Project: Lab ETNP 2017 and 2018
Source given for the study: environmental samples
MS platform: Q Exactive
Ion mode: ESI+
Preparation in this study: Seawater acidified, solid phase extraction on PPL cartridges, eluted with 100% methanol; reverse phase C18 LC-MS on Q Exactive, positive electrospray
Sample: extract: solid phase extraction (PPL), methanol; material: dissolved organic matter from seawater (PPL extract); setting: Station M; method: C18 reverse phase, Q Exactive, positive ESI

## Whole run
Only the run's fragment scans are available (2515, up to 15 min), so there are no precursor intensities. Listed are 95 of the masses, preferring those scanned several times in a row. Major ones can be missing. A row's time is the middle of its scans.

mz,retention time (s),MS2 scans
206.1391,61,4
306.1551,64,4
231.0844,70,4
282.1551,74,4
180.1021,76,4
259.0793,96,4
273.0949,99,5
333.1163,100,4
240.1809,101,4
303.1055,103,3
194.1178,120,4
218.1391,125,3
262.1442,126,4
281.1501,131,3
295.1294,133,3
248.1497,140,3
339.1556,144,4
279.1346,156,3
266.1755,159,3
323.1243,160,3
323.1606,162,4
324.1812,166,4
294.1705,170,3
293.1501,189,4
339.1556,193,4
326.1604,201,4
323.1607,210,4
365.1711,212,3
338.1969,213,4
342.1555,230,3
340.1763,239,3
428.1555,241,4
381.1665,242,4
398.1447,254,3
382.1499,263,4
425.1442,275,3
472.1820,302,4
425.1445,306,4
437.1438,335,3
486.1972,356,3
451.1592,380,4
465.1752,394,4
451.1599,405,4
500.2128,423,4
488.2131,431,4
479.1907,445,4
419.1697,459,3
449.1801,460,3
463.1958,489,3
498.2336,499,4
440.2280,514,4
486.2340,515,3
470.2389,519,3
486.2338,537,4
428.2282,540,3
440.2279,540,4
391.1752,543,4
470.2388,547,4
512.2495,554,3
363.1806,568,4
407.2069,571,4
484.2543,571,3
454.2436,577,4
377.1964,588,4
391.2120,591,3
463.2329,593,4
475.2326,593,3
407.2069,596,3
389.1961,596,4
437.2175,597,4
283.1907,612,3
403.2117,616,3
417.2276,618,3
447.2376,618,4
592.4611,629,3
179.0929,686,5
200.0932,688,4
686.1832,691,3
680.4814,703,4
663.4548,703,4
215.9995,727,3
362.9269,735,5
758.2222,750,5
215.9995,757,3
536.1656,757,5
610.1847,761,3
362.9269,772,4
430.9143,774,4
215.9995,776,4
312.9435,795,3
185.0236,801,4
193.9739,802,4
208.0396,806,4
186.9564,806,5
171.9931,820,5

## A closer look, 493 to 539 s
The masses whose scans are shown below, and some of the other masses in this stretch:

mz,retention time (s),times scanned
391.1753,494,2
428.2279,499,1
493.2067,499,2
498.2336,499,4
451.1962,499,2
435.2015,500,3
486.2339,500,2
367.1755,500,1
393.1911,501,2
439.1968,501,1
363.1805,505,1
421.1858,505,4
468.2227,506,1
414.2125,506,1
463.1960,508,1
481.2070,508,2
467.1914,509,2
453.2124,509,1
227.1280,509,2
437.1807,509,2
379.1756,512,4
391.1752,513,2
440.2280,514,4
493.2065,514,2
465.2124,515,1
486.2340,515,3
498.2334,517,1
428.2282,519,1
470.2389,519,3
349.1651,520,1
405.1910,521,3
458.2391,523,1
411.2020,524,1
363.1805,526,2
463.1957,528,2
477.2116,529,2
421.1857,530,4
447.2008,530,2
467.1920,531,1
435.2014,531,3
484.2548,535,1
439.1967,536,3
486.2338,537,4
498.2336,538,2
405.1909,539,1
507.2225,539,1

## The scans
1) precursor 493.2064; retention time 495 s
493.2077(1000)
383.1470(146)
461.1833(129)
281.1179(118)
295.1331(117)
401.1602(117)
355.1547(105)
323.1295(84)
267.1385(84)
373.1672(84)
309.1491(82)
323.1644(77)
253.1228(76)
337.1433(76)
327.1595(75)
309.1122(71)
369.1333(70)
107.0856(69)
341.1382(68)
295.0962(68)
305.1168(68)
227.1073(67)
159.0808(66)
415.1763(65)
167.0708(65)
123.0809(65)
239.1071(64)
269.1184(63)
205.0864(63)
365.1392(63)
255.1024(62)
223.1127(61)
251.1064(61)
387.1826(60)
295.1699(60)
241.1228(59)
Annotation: Likely formula C25H32O10 ([M+H]+, ion C25H33O10+). A better scan would help confirm this. Estimated probability 0.74.
Annotated peaks:
- 107.0856: C8H11+
- 123.0809: C8H11O+
- 159.0808: C11H11O+
- 167.0708: C9H11O3+
- 205.0864: C12H13O3+
- 223.1127: C16H15O+
- 227.1073: C15H15O2+
- 239.1071: C16H15O2+
- 241.1228: C16H17O2+
- 251.1064: C17H15O2+
- 253.1228: C17H17O2+
- 255.1024: C16H15O3+
- 267.1385: C18H19O2+
- 269.1184: C17H17O3+
- 281.1179: C18H17O3+
- 295.1331: C19H19O3+ (loss of C6H14O7)
- 295.1699: C20H23O2+ (loss of C5H10O8)
- 309.1491: C20H21O3+ (loss of C5H12O7)
- 323.1644: C21H23O3+ (loss of C4H10O7)
- 327.1595: C20H23O4+ (loss of C5H10O6)
- 341.1382: C20H21O5+ (loss of C5H12O5)
- 355.1547: C21H23O5+ (loss of C4H10O5)
- 365.1392: C22H21O5+
- 401.1602: C22H25O7+ (loss of C3H8O3)
- 415.1763: C23H27O7+ (loss of C2H6O3)
- 493.2077: C25H33O10+ (precursor)

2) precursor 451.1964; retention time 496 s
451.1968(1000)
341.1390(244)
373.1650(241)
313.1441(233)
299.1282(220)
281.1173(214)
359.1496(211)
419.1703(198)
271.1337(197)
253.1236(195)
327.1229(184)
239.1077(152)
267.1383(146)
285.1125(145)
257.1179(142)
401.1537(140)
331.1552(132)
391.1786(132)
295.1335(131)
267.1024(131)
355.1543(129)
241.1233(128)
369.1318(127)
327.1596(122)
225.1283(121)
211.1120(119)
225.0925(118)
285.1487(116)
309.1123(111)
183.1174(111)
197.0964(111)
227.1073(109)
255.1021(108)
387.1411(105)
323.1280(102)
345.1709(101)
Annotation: Ion formula C23H31O9+; adduct and structure open. Estimated probability 0.94.
Annotated peaks:
- 183.1174: C14H15+
- 197.0964: C14H13O+
- 211.1120: C15H15O+
- 225.1283: C16H17O+
- 227.1073: C15H15O2+
- 239.1077: C16H15O2+
- 241.1233: C16H17O2+
- 253.1236: C17H17O2+ (loss of C6H14O7)
- 255.1021: C16H15O3+ (loss of C7H16O6)
- 257.1179: C16H17O3+ (loss of C7H14O6)
- 267.1383: C18H19O2+ (loss of C5H12O7)
- 271.1337: C17H19O3+ (loss of C6H12O6)
- 285.1125: C17H17O4+ (loss of C6H14O5)
- 285.1487: C18H21O3+ (loss of C5H10O6)
- 299.1282: C18H19O4+ (loss of C5H12O5)
- 313.1441: C19H21O4+ (loss of C4H10O5)
- 323.1280: C20H19O4+
- 327.1596: C20H23O4+ (loss of C3H8O5)
- 331.1552: C19H23O5+ (loss of C4H8O4)
- 341.1390: C20H21O5+
- 345.1709: C20H25O5+ (loss of C3H6O4)
- 355.1543: C21H23O5+
- 359.1496: C20H23O6+ (loss of C3H8O3)
- 373.1650: C21H25O6+ (loss of C2H6O3)
- 419.1703: C22H27O8+ (loss of CH4O)
- 451.1968: C23H31O9+ (precursor)

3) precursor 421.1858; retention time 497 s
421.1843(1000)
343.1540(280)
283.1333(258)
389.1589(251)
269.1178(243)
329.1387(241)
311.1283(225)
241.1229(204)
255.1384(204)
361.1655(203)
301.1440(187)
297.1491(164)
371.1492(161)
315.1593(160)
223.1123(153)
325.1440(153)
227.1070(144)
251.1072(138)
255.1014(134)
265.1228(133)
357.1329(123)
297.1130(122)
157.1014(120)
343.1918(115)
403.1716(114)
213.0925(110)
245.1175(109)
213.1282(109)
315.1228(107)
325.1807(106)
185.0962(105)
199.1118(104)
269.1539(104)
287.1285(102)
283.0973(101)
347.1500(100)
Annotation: Ion formula C22H29O8+; adduct and structure open. Estimated probability 1.00.
Annotated peaks:
- 157.1014: C12H13+
- 185.0962: C13H13O+
- 199.1118: C14H15O+
- 213.1282: C15H17O+
- 223.1123: C16H15O+ (loss of C6H14O7)
- 227.1070: C15H15O2+ (loss of C7H14O6)
- 241.1229: C16H17O2+ (loss of C6H12O6)
- 245.1175: C15H17O3+ (loss of C7H12O5)
- 255.1014: C16H15O3+ (loss of C6H14O5)
- 255.1384: C17H19O2+ (loss of C5H10O6)
- 269.1178: C17H17O3+ (loss of C5H12O5)
- 269.1539: C18H21O2+ (loss of C4H8O6)
- 283.1333: C18H19O3+ (loss of C4H10O5)
- 287.1285: C17H19O4+ (loss of C5H10O4)
- 297.1491: C19H21O3+ (loss of C3H8O5)
- 301.1440: C18H21O4+ (loss of C4H8O4)
- 311.1283: C19H19O4+
- 315.1228: C18H19O5+ (loss of C4H10O3)
- 315.1593: C19H23O4+ (loss of C3H6O4)
- 325.1440: C20H21O4+
- 325.1807: C21H25O3+ (loss of CH4O5)
- 329.1387: C19H21O5+ (loss of C3H8O3)
- 343.1540: C20H23O5+ (loss of C2H6O3)
- 343.1918: C21H27O4+ (loss of CH2O4)
- 347.1500: C19H23O6+ (loss of C3H6O2)
- 357.1329: C20H21O6+
- 361.1655: C20H25O6+ (loss of C2H4O2)
- 371.1492: C21H23O6+
- 389.1589: C21H25O7+ (loss of CH4O)
- 421.1843: C22H29O8+ (precursor)

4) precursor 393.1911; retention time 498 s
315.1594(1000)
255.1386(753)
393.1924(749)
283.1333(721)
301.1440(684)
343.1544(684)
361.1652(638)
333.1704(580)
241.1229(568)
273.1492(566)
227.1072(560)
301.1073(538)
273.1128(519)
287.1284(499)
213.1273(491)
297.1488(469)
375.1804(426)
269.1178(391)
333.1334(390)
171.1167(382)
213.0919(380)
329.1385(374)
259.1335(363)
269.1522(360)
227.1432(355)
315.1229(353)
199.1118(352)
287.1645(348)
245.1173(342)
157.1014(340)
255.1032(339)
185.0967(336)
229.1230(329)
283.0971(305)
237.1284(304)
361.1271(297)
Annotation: Ion formula C21H29O7+; adduct and structure open. Estimated probability 1.00.
Annotated peaks:
- 157.1014: C12H13+
- 171.1167: C13H15+
- 185.0967: C13H13O+
- 199.1118: C14H15O+ (loss of C7H14O6)
- 213.0919: C14H13O2+ (loss of C7H16O5)
- 213.1273: C15H17O+ (loss of C6H12O6)
- 227.1072: C15H15O2+ (loss of C6H14O5)
- 227.1432: C16H19O+ (loss of C5H10O6)
- 229.1230: C15H17O2+ (loss of C6H12O5)
- 241.1229: C16H17O2+ (loss of C5H12O5)
- 245.1173: C15H17O3+ (loss of C6H12O4)
- 255.1386: C17H19O2+ (loss of C4H10O5)
- 259.1335: C16H19O3+ (loss of C5H10O4)
- 273.1128: C16H17O4+ (loss of C5H12O3)
- 273.1492: C17H21O3+ (loss of C4H8O4)
- 283.1333: C18H19O3+
- 287.1284: C17H19O4+ (loss of C4H10O3)
- 287.1645: C18H23O3+ (loss of C3H6O4)
- 297.1488: C19H21O3+
- 301.1440: C18H21O4+ (loss of C3H8O3)
- 315.1229: C18H19O5+
- 315.1594: C19H23O4+ (loss of C2H6O3)
- 329.1385: C19H21O5+
- 333.1334: C18H21O6+ (loss of C3H8O)
- 333.1704: C19H25O5+ (loss of C2H4O2)
- 343.1544: C20H23O5+
- 361.1652: C20H25O6+ (loss of CH4O)
- 375.1804: C21H27O6+ (loss of H2O)
- 393.1924: C21H29O7+ (precursor)

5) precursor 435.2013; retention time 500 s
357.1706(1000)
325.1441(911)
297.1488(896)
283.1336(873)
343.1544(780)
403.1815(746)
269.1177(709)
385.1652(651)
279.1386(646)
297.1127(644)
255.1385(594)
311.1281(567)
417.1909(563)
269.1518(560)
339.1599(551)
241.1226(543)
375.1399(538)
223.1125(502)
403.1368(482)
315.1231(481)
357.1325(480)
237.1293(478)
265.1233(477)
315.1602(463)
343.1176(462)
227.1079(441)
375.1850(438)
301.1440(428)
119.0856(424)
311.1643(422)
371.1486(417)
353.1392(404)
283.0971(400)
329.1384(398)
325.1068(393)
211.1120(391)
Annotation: Likely formula C23H30O8 ([M+H]+, ion C23H31O8+). Estimated probability 0.84.
Annotated peaks:
- 119.0856: C9H11+
- 211.1120: C15H15O+
- 223.1125: C16H15O+
- 227.1079: C15H15O2+
- 241.1226: C16H17O2+ (loss of C7H14O6)
- 255.1385: C17H19O2+ (loss of C6H12O6)
- 269.1177: C17H17O3+ (loss of C6H14O5)
- 283.1336: C18H19O3+ (loss of C5H12O5)
- 297.1488: C19H21O3+ (loss of C4H10O5)
- 301.1440: C18H21O4+ (loss of C5H10O4)
- 311.1643: C20H23O3+ (loss of C3H8O5)
- 315.1231: C18H19O5+ (loss of C5H12O3)
- 315.1602: C19H23O4+ (loss of C4H8O4)
- 325.1441: C20H21O4+
- 329.1384: C19H21O5+ (loss of C4H10O3)
- 339.1599: C21H23O4+
- 343.1544: C20H23O5+ (loss of C3H8O3)
- 353.1392: C21H21O5+
- 357.1325: C20H21O6+
- 357.1706: C21H25O5+ (loss of C2H6O3)
- 371.1486: C21H23O6+
- 385.1652: C22H25O6+
- 417.1909: C23H29O7+ (loss of H2O)

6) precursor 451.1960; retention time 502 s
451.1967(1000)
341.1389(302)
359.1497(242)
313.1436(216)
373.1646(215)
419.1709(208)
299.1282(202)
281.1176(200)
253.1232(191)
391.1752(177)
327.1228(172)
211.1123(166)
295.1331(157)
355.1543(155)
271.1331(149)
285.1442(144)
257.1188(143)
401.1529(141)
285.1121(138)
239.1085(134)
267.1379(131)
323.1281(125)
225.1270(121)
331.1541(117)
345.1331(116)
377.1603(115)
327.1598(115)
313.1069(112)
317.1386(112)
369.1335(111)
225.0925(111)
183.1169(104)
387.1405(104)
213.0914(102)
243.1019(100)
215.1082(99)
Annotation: Likely formula C23H30O9 ([M+H]+, ion C23H31O9+). Estimated probability 0.84.
Annotated peaks:
- 183.1169: C14H15+
- 211.1123: C15H15O+
- 213.0914: C14H13O2+
- 225.1270: C16H17O+
- 243.1019: C15H15O3+
- 253.1232: C17H17O2+ (loss of C6H14O7)
- 267.1379: C18H19O2+ (loss of C5H12O7)
- 271.1331: C17H19O3+ (loss of C6H12O6)
- 285.1121: C17H17O4+ (loss of C6H14O5)
- 299.1282: C18H19O4+ (loss of C5H12O5)
- 313.1436: C19H21O4+ (loss of C4H10O5)
- 317.1386: C18H21O5+ (loss of C5H10O4)
- 323.1281: C20H19O4+
- 327.1598: C20H23O4+ (loss of C3H8O5)
- 331.1541: C19H23O5+ (loss of C4H8O4)
- 341.1389: C20H21O5+
- 345.1331: C19H21O6+ (loss of C4H10O3)
- 355.1543: C21H23O5+
- 359.1497: C20H23O6+ (loss of C3H8O3)
- 369.1335: C21H21O6+
- 373.1646: C21H25O6+ (loss of C2H6O3)
- 377.1603: C20H25O7+ (loss of C3H6O2)
- 391.1752: C21H27O7+ (loss of C2H4O2)
- 419.1709: C22H27O8+ (loss of CH4O)
- 451.1967: C23H31O9+ (precursor)

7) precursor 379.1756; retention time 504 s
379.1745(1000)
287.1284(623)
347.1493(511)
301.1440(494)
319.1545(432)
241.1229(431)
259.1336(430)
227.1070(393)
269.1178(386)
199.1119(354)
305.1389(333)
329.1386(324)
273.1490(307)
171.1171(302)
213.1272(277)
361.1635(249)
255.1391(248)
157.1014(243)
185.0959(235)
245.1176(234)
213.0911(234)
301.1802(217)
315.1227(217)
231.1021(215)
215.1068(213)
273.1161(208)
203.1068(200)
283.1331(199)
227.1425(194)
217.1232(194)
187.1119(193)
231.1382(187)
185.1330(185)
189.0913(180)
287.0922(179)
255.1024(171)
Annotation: Ion formula C20H27O7+; adduct and structure open. Estimated probability 1.00.
Annotated peaks:
- 157.1014: C12H13+
- 171.1171: C13H15+
- 185.0959: C13H13O+ (loss of C7H14O6)
- 185.1330: C14H17+ (loss of C6H10O7)
- 187.1119: C13H15O+ (loss of C7H12O6)
- 189.0913: C12H13O2+ (loss of C8H14O5)
- 199.1119: C14H15O+ (loss of C6H12O6)
- 203.1068: C13H15O2+ (loss of C7H12O5)
- 213.0911: C14H13O2+ (loss of C6H14O5)
- 213.1272: C15H17O+ (loss of C5H10O6)
- 215.1068: C14H15O2+ (loss of C6H12O5)
- 217.1232: C14H17O2+ (loss of C6H10O5)
- 227.1070: C15H15O2+ (loss of C5H12O5)
- 227.1425: C16H19O+ (loss of C4H8O6)
- 231.1021: C14H15O3+ (loss of C6H12O4)
- 231.1382: C15H19O2+ (loss of C5H8O5)
- 241.1229: C16H17O2+ (loss of C4H10O5)
- 245.1176: C15H17O3+ (loss of C5H10O4)
- 255.1391: C17H19O2+ (loss of C3H8O5)
- 259.1336: C16H19O3+ (loss of C4H8O4)
- 269.1178: C17H17O3+
- 273.1490: C17H21O3+ (loss of C3H6O4)
- 283.1331: C18H19O3+
- 287.1284: C17H19O4+ (loss of C3H8O3)
- 301.1440: C18H21O4+ (loss of C2H6O3)
- 301.1802: C19H25O3+ (loss of CH2O4)
- 305.1389: C17H21O5+ (loss of C3H6O2)
- 315.1227: C18H19O5+
- 319.1545: C18H23O5+ (loss of C2H4O2)
- 329.1386: C19H21O5+
- 347.1493: C19H23O6+ (loss of CH4O)
- 379.1745: C20H27O7+ (precursor)

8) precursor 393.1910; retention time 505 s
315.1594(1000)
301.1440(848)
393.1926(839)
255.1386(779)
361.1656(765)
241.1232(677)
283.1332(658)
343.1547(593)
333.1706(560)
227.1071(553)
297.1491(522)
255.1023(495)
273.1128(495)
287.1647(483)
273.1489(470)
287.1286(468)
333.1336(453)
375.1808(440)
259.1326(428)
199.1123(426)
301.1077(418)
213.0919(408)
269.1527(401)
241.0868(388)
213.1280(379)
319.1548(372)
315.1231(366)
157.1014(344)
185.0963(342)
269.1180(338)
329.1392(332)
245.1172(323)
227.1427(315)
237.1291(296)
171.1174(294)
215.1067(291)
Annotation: Likely formula C21H28O7 ([M+H]+, ion C21H29O7+). Estimated probability 0.88.
Annotated peaks:
- 157.1014: C12H13+
- 171.1174: C13H15+
- 185.0963: C13H13O+
- 199.1123: C14H15O+ (loss of C7H14O6)
- 213.0919: C14H13O2+ (loss of C7H16O5)
- 213.1280: C15H17O+ (loss of C6H12O6)
- 215.1067: C14H15O2+ (loss of C7H14O5)
- 227.1071: C15H15O2+ (loss of C6H14O5)
- 227.1427: C16H19O+ (loss of C5H10O6)
- 241.1232: C16H17O2+ (loss of C5H12O5)
- 245.1172: C15H17O3+ (loss of C6H12O4)
- 255.1386: C17H19O2+ (loss of C4H10O5)
- 259.1326: C16H19O3+ (loss of C5H10O4)
- 273.1128: C16H17O4+ (loss of C5H12O3)
- 273.1489: C17H21O3+ (loss of C4H8O4)
- 283.1332: C18H19O3+
- 287.1286: C17H19O4+ (loss of C4H10O3)
- 287.1647: C18H23O3+ (loss of C3H6O4)
- 297.1491: C19H21O3+
- 301.1440: C18H21O4+ (loss of C3H8O3)
- 315.1231: C18H19O5+
- 315.1594: C19H23O4+ (loss of C2H6O3)
- 319.1548: C18H23O5+ (loss of C3H6O2)
- 329.1392: C19H21O5+
- 333.1336: C18H21O6+ (loss of C3H8O)
- 333.1706: C19H25O5+ (loss of C2H4O2)
- 343.1547: C20H23O5+
- 361.1656: C20H25O6+ (loss of CH4O)
- 375.1808: C21H27O6+ (loss of H2O)
- 393.1926: C21H29O7+ (precursor)

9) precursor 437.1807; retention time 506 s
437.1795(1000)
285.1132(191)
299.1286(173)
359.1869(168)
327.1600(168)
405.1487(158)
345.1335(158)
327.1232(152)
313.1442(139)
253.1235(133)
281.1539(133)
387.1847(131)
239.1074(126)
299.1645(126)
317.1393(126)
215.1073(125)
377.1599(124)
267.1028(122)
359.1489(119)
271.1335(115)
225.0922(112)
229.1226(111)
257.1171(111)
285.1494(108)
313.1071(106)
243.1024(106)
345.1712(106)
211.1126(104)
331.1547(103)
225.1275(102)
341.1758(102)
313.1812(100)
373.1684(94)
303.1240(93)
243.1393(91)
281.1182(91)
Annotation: Ion formula C22H29O9+; adduct and structure open. Estimated probability 0.99.
Annotated peaks:
- 211.1126: C15H15O+
- 215.1073: C14H15O2+
- 225.0922: C15H13O2+
- 225.1275: C16H17O+
- 229.1226: C15H17O2+
- 239.1074: C16H15O2+ (loss of C6H14O7)
- 243.1024: C15H15O3+ (loss of C7H14O6)
- 243.1393: C16H19O2+ (loss of C6H10O7)
- 253.1235: C17H17O2+ (loss of C5H12O7)
- 257.1171: C16H17O3+ (loss of C6H12O6)
- 271.1335: C17H19O3+ (loss of C5H10O6)
- 281.1539: C19H21O2+ (loss of C3H8O7)
- 285.1132: C17H17O4+ (loss of C5H12O5)
- 285.1494: C18H21O3+ (loss of C4H8O6)
- 299.1286: C18H19O4+ (loss of C4H10O5)
- 299.1645: C19H23O3+ (loss of C3H6O6)
- 303.1240: C17H19O5+ (loss of C5H10O4)
- 313.1442: C19H21O4+ (loss of C3H8O5)
- 313.1812: C20H25O3+ (loss of C2H4O6)
- 317.1393: C18H21O5+ (loss of C4H8O4)
- 327.1232: C19H19O5+
- 327.1600: C20H23O4+ (loss of C2H6O5)
- 331.1547: C19H23O5+ (loss of C3H6O4)
- 341.1758: C21H25O4+ (loss of CH4O5)
- 345.1335: C19H21O6+ (loss of C3H8O3)
- 345.1712: C20H25O5+ (loss of C2H4O4)
- 359.1489: C20H23O6+ (loss of C2H6O3)
- 359.1869: C21H27O5+ (loss of CH2O4)
- 377.1599: C20H25O7+ (loss of C2H4O2)
- 437.1795: C22H29O9+ (precursor)

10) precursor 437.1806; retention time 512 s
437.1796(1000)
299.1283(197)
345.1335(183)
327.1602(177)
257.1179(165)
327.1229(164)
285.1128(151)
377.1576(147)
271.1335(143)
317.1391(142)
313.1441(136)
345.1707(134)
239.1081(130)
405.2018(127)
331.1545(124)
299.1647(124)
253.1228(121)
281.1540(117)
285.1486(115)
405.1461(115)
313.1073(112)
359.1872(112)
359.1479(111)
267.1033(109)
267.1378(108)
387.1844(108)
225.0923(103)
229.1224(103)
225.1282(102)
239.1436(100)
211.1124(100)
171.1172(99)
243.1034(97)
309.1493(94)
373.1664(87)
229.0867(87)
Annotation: Likely formula C22H28O9 ([M+H]+, ion C22H29O9+). Estimated probability 0.85.
Annotated peaks:
- 171.1172: C13H15+
- 211.1124: C15H15O+
- 225.0923: C15H13O2+
- 225.1282: C16H17O+
- 229.0867: C14H13O3+
- 229.1224: C15H17O2+
- 239.1436: C17H19O+ (loss of C5H10O8)
- 253.1228: C17H17O2+ (loss of C5H12O7)
- 257.1179: C16H17O3+ (loss of C6H12O6)
- 267.1378: C18H19O2+ (loss of C4H10O7)
- 271.1335: C17H19O3+ (loss of C5H10O6)
- 281.1540: C19H21O2+ (loss of C3H8O7)
- 285.1128: C17H17O4+ (loss of C5H12O5)
- 285.1486: C18H21O3+ (loss of C4H8O6)
- 299.1283: C18H19O4+ (loss of C4H10O5)
- 299.1647: C19H23O3+ (loss of C3H6O6)
- 309.1493: C20H21O3+
- 313.1441: C19H21O4+ (loss of C3H8O5)
- 317.1391: C18H21O5+ (loss of C4H8O4)
- 327.1229: C19H19O5+
- 327.1602: C20H23O4+ (loss of C2H6O5)
- 331.1545: C19H23O5+ (loss of C3H6O4)
- 345.1335: C19H21O6+ (loss of C3H8O3)
- 345.1707: C20H25O5+ (loss of C2H4O4)
- 359.1872: C21H27O5+ (loss of CH2O4)
- 373.1664: C21H25O6+ (loss of CH2O2 + H2O)
- 437.1796: C22H29O9+ (precursor)

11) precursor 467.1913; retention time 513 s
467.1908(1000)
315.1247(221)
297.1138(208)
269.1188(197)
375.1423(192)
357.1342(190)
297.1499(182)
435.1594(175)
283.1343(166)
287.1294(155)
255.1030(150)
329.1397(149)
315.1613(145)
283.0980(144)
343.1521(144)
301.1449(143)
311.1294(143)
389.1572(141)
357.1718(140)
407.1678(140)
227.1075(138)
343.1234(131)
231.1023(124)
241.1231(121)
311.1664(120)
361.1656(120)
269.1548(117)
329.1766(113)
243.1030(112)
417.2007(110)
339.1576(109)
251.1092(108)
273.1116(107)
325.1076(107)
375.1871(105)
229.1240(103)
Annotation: Likely formula C23H30O10 ([M+H]+, ion C23H31O10+).

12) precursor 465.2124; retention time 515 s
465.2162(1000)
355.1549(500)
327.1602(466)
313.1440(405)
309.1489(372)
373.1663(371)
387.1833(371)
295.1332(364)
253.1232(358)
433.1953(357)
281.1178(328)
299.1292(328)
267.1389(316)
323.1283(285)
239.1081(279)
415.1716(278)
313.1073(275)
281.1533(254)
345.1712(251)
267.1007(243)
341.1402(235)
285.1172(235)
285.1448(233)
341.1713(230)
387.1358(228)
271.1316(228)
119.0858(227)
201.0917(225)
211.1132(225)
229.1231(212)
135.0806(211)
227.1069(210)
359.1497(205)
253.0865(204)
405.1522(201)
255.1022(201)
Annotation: Likely formula C24H32O9 ([M+H]+, ion C24H33O9+). Estimated probability 0.82.
Annotated peaks:
- 119.0858: C9H11+
- 135.0806: C9H11O+
- 201.0917: C13H13O2+
- 227.1069: C15H15O2+
- 229.1231: C15H17O2+
- 253.0865: C16H13O3+
- 253.1232: C17H17O2+
- 255.1022: C16H15O3+
- 267.1389: C18H19O2+ (loss of C6H14O7)
- 281.1533: C19H21O2+ (loss of C5H12O7)
- 299.1292: C18H19O4+ (loss of C6H14O5)
- 313.1440: C19H21O4+ (loss of C5H12O5)
- 327.1602: C20H23O4+ (loss of C4H10O5)
- 345.1712: C20H25O5+ (loss of C4H8O4)
- 355.1549: C21H23O5+
- 359.1497: C20H23O6+ (loss of C4H10O3)
- 373.1663: C21H25O6+ (loss of C3H8O3)
- 465.2162: C24H33O9+ (precursor)

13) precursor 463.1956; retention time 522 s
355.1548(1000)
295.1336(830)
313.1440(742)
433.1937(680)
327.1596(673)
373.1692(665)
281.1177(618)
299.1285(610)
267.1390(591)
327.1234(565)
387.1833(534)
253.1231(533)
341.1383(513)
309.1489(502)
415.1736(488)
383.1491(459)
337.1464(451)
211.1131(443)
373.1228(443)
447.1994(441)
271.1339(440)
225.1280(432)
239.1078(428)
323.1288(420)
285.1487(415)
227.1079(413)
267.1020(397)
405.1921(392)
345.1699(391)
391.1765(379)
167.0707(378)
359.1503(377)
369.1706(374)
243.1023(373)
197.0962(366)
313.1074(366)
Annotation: Likely formula C22H32O9 ([M+Na]+, ion C22H32NaO9+). Another ion of the same compound would help confirm this. Estimated probability 0.82.
Annotated peaks:
- 167.0707: C9H11O3+
- 197.0962: C14H13O+
- 211.1131: C15H15O+
- 225.1280: C16H17O+
- 227.1079: C15H15O2+
- 239.1078: C16H15O2+
- 243.1023: C15H15O3+
- 253.1231: C17H17O2+
- 271.1339: C17H19O3+
- 285.1487: C18H21O3+
- 295.1336: C19H19O3+
- 309.1489: C20H21O3+
- 313.1440: C19H21O4+
- 323.1288: C20H19O4+
- 327.1234: C19H19O5+
- 327.1596: C20H23O4+
- 337.1464: C12H26NaO9+ (loss of C10H6)
- 341.1383: C20H21O5+
- 345.1699: C20H25O5+
- 355.1548: C21H23O5+
- 359.1503: C20H23O6+
- 369.1706: C22H25O5+
- 391.1765: C21H27O7+
- 405.1921: C22H29O7+
- 415.1736: C21H28NaO7+ (loss of CH4O2)

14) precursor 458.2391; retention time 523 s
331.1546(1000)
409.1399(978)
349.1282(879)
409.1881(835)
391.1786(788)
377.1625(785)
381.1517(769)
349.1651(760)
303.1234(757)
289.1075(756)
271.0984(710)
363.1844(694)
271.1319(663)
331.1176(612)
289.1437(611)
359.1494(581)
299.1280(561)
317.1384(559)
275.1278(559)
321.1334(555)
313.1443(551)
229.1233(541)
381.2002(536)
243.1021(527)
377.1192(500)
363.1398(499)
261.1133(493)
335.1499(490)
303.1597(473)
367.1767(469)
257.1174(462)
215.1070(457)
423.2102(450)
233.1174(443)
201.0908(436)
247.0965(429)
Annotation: Appears at about the same time as scan 13, and the two masses fit one molecule, C22H32O9, as [M+Na]+ there and [M+NH4]+ here. That would make the ion C22H36NO9+.

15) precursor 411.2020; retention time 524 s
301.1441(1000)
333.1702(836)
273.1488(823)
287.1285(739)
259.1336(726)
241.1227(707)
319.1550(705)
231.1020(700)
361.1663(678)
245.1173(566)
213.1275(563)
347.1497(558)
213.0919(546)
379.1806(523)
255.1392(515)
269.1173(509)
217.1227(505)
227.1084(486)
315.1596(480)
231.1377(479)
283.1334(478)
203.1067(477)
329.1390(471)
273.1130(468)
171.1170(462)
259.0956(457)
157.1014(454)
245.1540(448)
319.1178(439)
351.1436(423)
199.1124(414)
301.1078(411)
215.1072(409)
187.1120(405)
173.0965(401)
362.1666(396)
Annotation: Likely formula C21H30O8 ([M+H]+, ion C21H31O8+). Estimated probability 0.86.
Annotated peaks:
- 157.1014: C12H13+
- 171.1170: C13H15+
- 173.0965: C12H13O+
- 187.1120: C13H15O+
- 199.1124: C14H15O+
- 203.1067: C13H15O2+
- 213.0919: C14H13O2+
- 213.1275: C15H17O+ (loss of C6H14O7)
- 215.1072: C14H15O2+ (loss of C7H16O6)
- 217.1227: C14H17O2+ (loss of C7H14O6)
- 231.1020: C14H15O3+ (loss of C7H16O5)
- 231.1377: C15H19O2+ (loss of C6H12O6)
- 245.1173: C15H17O3+ (loss of C6H14O5)
- 245.1540: C16H21O2+ (loss of C5H10O6)
- 259.1336: C16H19O3+ (loss of C5H12O5)
- 273.1488: C17H21O3+ (loss of C4H10O5)
- 283.1334: C18H19O3+
- 301.1441: C18H21O4+
- 315.1596: C19H23O4+
- 319.1550: C18H23O5+ (loss of C3H8O3)
- 329.1390: C19H21O5+
- 333.1702: C19H25O5+ (loss of C2H6O3)
- 347.1497: C19H23O6+
- 351.1436: C18H23O7+ (loss of C3H8O)
- 361.1663: C20H25O6+

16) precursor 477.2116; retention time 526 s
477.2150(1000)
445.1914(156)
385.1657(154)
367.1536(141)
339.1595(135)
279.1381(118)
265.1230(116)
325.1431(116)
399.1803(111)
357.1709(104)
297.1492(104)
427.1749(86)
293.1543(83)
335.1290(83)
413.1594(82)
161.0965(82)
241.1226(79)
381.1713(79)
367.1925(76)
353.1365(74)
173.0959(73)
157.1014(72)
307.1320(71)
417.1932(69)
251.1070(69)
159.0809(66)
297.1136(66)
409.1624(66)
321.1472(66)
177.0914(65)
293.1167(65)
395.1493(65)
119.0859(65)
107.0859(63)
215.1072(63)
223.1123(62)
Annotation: Ion formula probably C25H33O9+. Estimated probability 0.59.
Annotated peaks:
- 107.0859: C8H11+
- 119.0859: C9H11+
- 157.1014: C12H13+
- 159.0809: C11H11O+
- 161.0965: C11H13O+
- 173.0959: C12H13O+
- 177.0914: C11H13O2+
- 215.1072: C14H15O2+
- 223.1123: C16H15O+
- 241.1226: C16H17O2+
- 251.1070: C17H15O2+
- 265.1230: C18H17O2+
- 279.1381: C19H19O2+ (loss of C6H14O7)
- 293.1543: C20H21O2+ (loss of C5H12O7)
- 297.1136: C18H17O4+ (loss of C7H16O5)
- 297.1492: C19H21O3+ (loss of C6H12O6)
- 325.1431: C20H21O4+ (loss of C5H12O5)
- 339.1595: C21H23O4+ (loss of C4H10O5)
- 357.1709: C21H25O5+ (loss of C4H8O4)
- 367.1536: C22H23O5+
- 381.1713: C23H25O5+
- 385.1657: C22H25O6+ (loss of C3H8O3)
- 395.1493: C23H23O6+
- 399.1803: C23H27O6+ (loss of C2H6O3)
- 413.1594: C23H25O7+
- 427.1749: C24H27O7+
- 477.2150: C25H33O9+ (precursor)

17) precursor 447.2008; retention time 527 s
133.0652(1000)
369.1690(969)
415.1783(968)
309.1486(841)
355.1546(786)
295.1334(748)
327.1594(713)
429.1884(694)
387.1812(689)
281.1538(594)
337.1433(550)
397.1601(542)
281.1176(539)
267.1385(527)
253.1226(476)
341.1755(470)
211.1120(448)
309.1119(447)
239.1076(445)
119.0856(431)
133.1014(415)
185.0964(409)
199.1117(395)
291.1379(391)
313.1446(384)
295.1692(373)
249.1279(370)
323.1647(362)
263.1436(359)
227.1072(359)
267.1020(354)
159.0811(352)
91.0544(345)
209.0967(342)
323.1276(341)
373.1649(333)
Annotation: Ion formula probably C24H31O8+. A better scan would help confirm this. Estimated probability 0.81.
Annotated peaks:
- 91.0544: C7H7+
- 119.0856: C9H11+
- 133.0652: C9H9O+
- 133.1014: C10H13+
- 159.0811: C11H11O+
- 185.0964: C13H13O+
- 199.1117: C14H15O+
- 209.0967: C15H13O+
- 211.1120: C15H15O+
- 227.1072: C15H15O2+
- 239.1076: C16H15O2+
- 249.1279: C18H17O+ (loss of C6H14O7)
- 253.1226: C17H17O2+ (loss of C7H14O6)
- 263.1436: C19H19O+ (loss of C5H12O7)
- 267.1020: C17H15O3+ (loss of C7H16O5)
- 267.1385: C18H19O2+ (loss of C6H12O6)
- 281.1176: C18H17O3+ (loss of C6H14O5)
- 281.1538: C19H21O2+ (loss of C5H10O6)
- 295.1334: C19H19O3+ (loss of C5H12O5)
- 295.1692: C20H23O2+ (loss of C4H8O6)
- 309.1486: C20H21O3+ (loss of C4H10O5)
- 313.1446: C19H21O4+ (loss of C5H10O4)
- 323.1647: C21H23O3+ (loss of C3H8O5)
- 327.1594: C20H23O4+ (loss of C4H8O4)
- 337.1433: C21H21O4+
- 341.1755: C21H25O4+ (loss of C3H6O4)
- 355.1546: C21H23O5+ (loss of C3H8O3)
- 369.1690: C22H25O5+ (loss of C2H6O3)
- 373.1649: C21H25O6+ (loss of C3H6O2)
- 387.1812: C22H27O6+ (loss of C2H4O2)

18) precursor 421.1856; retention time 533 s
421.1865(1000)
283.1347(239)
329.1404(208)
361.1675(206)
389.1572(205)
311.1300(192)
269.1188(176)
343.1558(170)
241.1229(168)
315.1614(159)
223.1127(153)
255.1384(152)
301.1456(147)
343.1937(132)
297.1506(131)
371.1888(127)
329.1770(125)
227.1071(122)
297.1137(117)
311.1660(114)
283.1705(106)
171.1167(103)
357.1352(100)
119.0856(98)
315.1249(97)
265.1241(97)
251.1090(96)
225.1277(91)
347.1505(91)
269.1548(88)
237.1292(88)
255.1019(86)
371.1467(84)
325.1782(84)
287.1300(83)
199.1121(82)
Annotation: Likely formula C22H28O8 ([M+H]+, ion C22H29O8+).

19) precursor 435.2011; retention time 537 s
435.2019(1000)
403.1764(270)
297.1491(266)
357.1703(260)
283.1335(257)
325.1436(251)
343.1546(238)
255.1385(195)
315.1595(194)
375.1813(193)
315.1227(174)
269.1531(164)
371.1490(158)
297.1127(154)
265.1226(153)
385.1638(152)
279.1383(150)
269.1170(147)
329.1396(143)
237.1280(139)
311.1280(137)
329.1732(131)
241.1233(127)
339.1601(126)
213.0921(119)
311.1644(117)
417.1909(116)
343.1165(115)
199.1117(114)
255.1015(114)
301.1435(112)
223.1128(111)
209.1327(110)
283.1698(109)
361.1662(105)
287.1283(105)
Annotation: Likely formula C23H30O8 ([M+H]+, ion C23H31O8+). Estimated probability 0.86.
Annotated peaks:
- 199.1117: C14H15O+
- 209.1327: C16H17+
- 213.0921: C14H13O2+
- 223.1128: C16H15O+
- 237.1280: C17H17O+ (loss of C6H14O7)
- 241.1233: C16H17O2+ (loss of C7H14O6)
- 255.1015: C16H15O3+ (loss of C7H16O5)
- 255.1385: C17H19O2+ (loss of C6H12O6)
- 269.1170: C17H17O3+ (loss of C6H14O5)
- 269.1531: C18H21O2+ (loss of C5H10O6)
- 283.1335: C18H19O3+ (loss of C5H12O5)
- 283.1698: C19H23O2+ (loss of C4H8O6)
- 287.1283: C17H19O4+ (loss of C6H12O4)
- 297.1491: C19H21O3+ (loss of C4H10O5)
- 301.1435: C18H21O4+ (loss of C5H10O4)
- 311.1644: C20H23O3+ (loss of C3H8O5)
- 315.1227: C18H19O5+ (loss of C5H12O3)
- 315.1595: C19H23O4+ (loss of C4H8O4)
- 325.1436: C20H21O4+
- 329.1396: C19H21O5+ (loss of C4H10O3)
- 339.1601: C21H23O4+
- 343.1546: C20H23O5+ (loss of C3H8O3)
- 357.1703: C21H25O5+ (loss of C2H6O3)
- 361.1662: C20H25O6+ (loss of C3H6O2)
- 371.1490: C21H23O6+
- 375.1813: C21H27O6+ (loss of C2H4O2)
- 385.1638: C22H25O6+
- 403.1764: C22H27O7+ (loss of CH4O)
- 417.1909: C23H29O7+ (loss of H2O)
- 435.2019: C23H31O8+ (precursor)

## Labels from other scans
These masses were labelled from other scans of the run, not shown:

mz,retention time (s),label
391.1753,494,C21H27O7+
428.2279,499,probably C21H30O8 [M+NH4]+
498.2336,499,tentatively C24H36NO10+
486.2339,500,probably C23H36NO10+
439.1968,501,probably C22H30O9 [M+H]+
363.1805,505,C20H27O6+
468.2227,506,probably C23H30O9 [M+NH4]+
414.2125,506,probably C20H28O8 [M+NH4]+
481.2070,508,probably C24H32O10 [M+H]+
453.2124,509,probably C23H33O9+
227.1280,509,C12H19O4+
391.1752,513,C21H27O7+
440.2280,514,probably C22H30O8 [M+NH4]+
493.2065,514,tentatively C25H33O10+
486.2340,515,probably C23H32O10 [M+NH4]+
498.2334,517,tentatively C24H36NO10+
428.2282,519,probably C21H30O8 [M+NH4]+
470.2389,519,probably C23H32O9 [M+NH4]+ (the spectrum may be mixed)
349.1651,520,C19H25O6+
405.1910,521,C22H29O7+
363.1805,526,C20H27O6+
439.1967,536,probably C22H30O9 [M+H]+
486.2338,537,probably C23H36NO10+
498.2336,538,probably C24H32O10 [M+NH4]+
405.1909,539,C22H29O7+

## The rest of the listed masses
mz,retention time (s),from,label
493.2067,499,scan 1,probably C25H32O10 [M+H]+
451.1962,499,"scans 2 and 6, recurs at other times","probably C23H30O9 [M+H]+ (perhaps background, or a peak's tail)"
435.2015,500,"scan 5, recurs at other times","probably C23H30O8 [M+H]+ (perhaps background, or a peak's tail)"
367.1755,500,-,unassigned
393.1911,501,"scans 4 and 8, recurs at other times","probably C21H28O7 [M+H]+ (perhaps background, or a peak's tail)"
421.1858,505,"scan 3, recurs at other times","C22H29O8+ (perhaps background, or a peak's tail)"
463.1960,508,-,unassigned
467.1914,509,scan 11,probably C23H30O10 [M+H]+
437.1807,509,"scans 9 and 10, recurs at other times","probably C22H28O9 [M+H]+ (perhaps background, or a peak's tail)"
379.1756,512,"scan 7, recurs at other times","C20H27O7+ (perhaps background, or a peak's tail)"
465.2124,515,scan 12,probably C24H32O9 [M+H]+
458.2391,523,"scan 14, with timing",probably [M+NH4]+ of the molecule that gives 463.1957 (C22H32O9)
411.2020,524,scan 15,probably C21H30O8 [M+H]+
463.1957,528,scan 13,probably C22H32O9 [M+Na]+
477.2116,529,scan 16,tentatively C25H33O9+
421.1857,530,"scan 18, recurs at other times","probably C22H28O8 [M+H]+ (perhaps background, or a peak's tail)"
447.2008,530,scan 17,tentatively C24H31O8+
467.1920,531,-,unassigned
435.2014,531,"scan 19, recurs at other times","probably C23H30O8 [M+H]+ (perhaps background, or a peak's tail)"
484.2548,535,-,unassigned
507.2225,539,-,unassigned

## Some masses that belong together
- At 528 s, 2 masses probably come from one molecule, C22H32O9: 463.1957 [M+Na]+ and 458.2391 [M+NH4]+.